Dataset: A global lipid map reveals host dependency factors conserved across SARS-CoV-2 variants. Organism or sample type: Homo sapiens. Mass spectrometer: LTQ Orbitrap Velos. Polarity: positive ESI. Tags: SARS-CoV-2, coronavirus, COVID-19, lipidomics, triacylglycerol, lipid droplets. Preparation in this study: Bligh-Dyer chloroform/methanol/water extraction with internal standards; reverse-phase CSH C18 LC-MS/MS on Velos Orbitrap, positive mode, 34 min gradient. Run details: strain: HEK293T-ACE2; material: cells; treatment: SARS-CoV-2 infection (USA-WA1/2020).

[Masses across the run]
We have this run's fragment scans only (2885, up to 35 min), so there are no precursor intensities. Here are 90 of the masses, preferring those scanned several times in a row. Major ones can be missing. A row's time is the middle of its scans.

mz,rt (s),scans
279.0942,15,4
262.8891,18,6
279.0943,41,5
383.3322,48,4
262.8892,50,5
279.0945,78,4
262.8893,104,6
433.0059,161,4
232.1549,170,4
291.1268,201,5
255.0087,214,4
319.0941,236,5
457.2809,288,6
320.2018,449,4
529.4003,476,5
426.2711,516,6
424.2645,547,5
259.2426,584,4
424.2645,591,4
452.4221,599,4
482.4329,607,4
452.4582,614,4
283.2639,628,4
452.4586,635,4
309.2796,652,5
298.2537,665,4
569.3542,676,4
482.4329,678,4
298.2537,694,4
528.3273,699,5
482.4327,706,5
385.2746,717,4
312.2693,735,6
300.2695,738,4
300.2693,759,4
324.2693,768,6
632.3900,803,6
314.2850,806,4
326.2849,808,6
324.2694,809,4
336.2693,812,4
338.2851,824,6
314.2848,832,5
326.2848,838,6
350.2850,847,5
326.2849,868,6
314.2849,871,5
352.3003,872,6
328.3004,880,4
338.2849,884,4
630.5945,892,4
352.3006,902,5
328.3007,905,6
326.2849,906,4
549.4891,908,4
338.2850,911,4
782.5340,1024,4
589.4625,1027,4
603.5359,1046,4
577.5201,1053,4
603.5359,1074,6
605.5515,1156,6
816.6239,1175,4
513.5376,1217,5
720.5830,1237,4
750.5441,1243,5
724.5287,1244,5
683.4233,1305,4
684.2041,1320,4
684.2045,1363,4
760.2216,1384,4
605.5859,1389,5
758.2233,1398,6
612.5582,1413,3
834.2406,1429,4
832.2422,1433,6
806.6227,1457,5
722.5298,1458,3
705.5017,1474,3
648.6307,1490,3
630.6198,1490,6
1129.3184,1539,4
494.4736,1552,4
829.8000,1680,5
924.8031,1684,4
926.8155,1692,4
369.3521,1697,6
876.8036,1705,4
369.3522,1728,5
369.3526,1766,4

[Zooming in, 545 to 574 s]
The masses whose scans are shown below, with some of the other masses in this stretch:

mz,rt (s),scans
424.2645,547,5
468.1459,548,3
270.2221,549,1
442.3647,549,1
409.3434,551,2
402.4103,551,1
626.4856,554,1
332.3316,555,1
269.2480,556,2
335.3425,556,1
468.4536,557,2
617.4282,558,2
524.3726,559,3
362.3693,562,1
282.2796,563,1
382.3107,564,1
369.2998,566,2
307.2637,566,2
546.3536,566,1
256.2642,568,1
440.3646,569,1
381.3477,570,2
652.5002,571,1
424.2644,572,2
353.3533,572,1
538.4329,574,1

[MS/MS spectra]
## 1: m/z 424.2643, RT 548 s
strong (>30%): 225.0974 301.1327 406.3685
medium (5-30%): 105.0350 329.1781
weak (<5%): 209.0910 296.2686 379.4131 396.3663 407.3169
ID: Composition C30H34NO+; not identified further. A better scan would help confirm this. Much of the strong signal is not assigned to this ion.

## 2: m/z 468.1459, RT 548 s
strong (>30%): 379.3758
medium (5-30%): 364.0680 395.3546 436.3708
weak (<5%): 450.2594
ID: Ion formula probably C22H28Cl2N3O4+. A better scan would help confirm this. Much of the strong signal is not assigned to this ion.

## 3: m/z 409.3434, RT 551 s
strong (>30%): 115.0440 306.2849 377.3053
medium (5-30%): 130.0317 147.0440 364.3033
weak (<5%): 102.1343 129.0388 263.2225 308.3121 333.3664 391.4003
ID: Composition C24H45N2O3+; not identified further. A better scan would help confirm this.

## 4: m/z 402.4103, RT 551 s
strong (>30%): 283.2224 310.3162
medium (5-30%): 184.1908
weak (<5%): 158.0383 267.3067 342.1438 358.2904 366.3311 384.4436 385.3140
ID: Composition C28H52N+; not identified further. A better scan would help confirm this. Much of the strong signal is not assigned to this ion.

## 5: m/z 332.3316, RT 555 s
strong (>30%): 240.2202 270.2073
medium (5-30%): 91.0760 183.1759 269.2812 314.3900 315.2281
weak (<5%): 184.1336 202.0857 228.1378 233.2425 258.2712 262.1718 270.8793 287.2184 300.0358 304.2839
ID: Ion formula probably C23H42N+. Much of the strong signal is not assigned to this ion.

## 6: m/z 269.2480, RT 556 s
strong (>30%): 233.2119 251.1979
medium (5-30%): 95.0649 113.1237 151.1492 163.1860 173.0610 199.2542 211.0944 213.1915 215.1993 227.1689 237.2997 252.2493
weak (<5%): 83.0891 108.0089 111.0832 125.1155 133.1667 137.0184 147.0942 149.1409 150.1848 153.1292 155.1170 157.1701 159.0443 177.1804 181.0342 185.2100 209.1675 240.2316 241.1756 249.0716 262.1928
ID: Ion formula probably C17H33O2+. Much of the strong signal is not assigned to this ion.

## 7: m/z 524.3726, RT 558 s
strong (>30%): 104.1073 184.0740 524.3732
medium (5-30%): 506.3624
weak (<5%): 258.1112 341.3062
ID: Level 3: LPC 18:0 | C26H54NO7P | [M+H]+.
Peaks: 524.3732 precursor | 506.3624 C26H53NO6P+ | 184.0740 C5H15NO4P+ | 104.1073 C5H14NO+

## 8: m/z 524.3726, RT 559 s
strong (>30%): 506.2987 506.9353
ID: Ion formula probably C26H55NO7P+. Much of the strong signal is not assigned to this ion.

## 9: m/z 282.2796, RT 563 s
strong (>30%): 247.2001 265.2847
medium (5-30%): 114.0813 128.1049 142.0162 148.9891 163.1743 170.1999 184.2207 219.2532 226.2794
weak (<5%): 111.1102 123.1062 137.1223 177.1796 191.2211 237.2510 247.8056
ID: Ion formula probably C18H36NO+. Much of the strong signal is not assigned to this ion.

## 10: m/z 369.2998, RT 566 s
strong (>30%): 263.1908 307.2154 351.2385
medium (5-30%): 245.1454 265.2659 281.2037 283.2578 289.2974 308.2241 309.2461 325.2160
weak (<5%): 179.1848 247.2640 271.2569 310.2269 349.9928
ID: Composition C22H41O4+; not identified further. A better scan would help confirm this. Much of the strong signal is not assigned to this ion.

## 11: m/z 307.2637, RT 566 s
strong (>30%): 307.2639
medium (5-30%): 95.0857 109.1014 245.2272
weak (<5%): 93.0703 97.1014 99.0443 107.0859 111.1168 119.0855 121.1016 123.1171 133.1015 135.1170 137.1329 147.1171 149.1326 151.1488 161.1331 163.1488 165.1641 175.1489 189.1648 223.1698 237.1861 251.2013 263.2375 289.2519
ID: Composition C20H35O2+; not identified further. Estimated probability 1.00.
Peaks: 307.2639 precursor | 263.2375 C18H31O+ | 251.2013 C16H27O2+ | 245.2272 C18H29+ | 237.1861 C15H25O2+ | 223.1698 C14H23O2+ | 189.1648 C14H21+ | 175.1489 C13H19+ | 165.1641 C12H21+ | 163.1488 C12H19+ | 161.1331 C12H17+ | 151.1488 C11H19+ | 149.1326 C11H17+ | 147.1171 C11H15+ | 137.1329 C10H17+ | 135.1170 C10H15+ | 133.1015 C10H13+ | 123.1171 C9H15+ | 121.1016 C9H13+ | 119.0855 C9H11+ | 111.1168 C8H15+ | 109.1014 C8H13+ | 107.0859 C8H11+ | 99.0443 C5H7O2+ | 97.1014 C7H13+ | 95.0857 C7H11+ | 93.0703 C7H9+

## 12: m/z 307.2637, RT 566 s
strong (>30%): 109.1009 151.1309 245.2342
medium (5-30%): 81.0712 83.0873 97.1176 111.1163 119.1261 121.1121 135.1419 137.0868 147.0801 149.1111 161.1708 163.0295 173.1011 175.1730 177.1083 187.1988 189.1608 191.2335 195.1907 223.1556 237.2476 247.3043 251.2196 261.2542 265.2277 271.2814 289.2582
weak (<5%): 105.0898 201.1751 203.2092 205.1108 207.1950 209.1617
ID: Ion formula probably C20H35O2+. Much of the strong signal is not assigned to this ion.

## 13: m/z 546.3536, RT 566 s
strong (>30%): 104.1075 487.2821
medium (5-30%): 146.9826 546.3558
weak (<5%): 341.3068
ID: Likely the lipid LPC 18:0 (C26H54NO7P, [M+Na]+). Estimated probability 0.70.
Peaks: 546.3558 precursor | 487.2821 C23H45NaO7P+ | 146.9826 C2H5NaO4P+ | 104.1075 C5H14NO+

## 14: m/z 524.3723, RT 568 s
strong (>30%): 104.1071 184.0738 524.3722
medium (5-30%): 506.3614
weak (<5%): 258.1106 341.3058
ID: lysophosphatidylcholine; LPC 18:0; C26H54NO7P; [M+H]+.
Peaks: 524.3722 precursor | 506.3614 C26H53NO6P+ | 184.0738 C5H15NO4P+ | 104.1071 C5H14NO+

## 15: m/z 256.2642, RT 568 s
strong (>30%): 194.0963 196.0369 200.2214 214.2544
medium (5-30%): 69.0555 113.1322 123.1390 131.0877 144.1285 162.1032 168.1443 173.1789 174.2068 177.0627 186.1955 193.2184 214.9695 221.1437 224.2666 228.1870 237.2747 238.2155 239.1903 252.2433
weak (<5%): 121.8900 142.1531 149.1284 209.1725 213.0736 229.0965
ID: Ion formula probably C16H34NO+. Much of the strong signal is not assigned to this ion.

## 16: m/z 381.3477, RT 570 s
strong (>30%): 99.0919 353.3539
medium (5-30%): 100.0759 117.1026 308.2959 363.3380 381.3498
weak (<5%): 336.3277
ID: Composition C23H45N2O2+; not identified further. Estimated probability 0.98.
Peaks: 381.3498 precursor | 363.3380 C23H43N2O+ | 353.3539 C22H45N2O+ | 336.3277 C22H42NO+ | 308.2959 C20H38NO+ | 117.1026 C5H13N2O+ | 100.0759 C5H10NO+ | 99.0919 C5H11N2+

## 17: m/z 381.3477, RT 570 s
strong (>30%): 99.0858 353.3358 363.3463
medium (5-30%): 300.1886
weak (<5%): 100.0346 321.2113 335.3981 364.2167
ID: Composition C23H45N2O2+; not identified further. A better scan would help confirm this. Much of the strong signal is not assigned to this ion.

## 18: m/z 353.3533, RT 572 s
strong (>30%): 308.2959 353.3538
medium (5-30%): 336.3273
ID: Ion C22H45N2O+, likely [M+H]+ of C22H44N2O; structure open. Estimated probability 0.98.
Chance of each structure for C22H44N2O [M+H]+: N-[2-(dimethylamino)ethyl]octadec-9-enamide, CCCCCCCCC=CCCCCCCCC(=O)NCCN(C)C: 0.10 | other: 0.90
Peaks: 353.3538 precursor | 336.3273 C22H42NO+ | 308.2959 C20H38NO+

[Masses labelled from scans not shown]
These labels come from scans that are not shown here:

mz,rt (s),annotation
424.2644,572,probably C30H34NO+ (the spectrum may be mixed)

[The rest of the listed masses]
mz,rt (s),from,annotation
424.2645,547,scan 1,probably C30H34NO+ (the spectrum may be mixed)
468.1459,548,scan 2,tentatively C22H28Cl2N3O4+ (the spectrum may be mixed)
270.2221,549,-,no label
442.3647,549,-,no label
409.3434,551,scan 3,probably C24H45N2O3+
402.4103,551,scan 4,probably C28H52N+ (the spectrum may be mixed)
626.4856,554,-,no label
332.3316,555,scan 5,tentatively C23H42N+ (the spectrum may be mixed)
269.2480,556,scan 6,tentatively C17H33O2+ (the spectrum may be mixed)
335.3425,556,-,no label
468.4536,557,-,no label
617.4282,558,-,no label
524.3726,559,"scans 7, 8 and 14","LPC 18:0, C26H54NO7P [M+H]+"
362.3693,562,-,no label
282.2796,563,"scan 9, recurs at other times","tentatively C18H36NO+ (the spectrum may be mixed) (perhaps background, or a peak's tail)"
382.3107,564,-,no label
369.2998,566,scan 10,probably C22H41O4+ (the spectrum may be mixed)
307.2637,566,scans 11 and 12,C20H35O2+
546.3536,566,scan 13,"likely LPC 18:0, C26H54NO7P [M+Na]+"
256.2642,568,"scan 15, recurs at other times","tentatively C16H34NO+ (the spectrum may be mixed) (perhaps background, or a peak's tail)"
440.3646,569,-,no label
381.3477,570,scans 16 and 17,C23H45N2O2+
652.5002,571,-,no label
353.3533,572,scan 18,probably C22H44N2O [M+H]+
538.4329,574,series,"probably an ethoxylated polymer, one of a series 44.026 Da apart in neutral mass"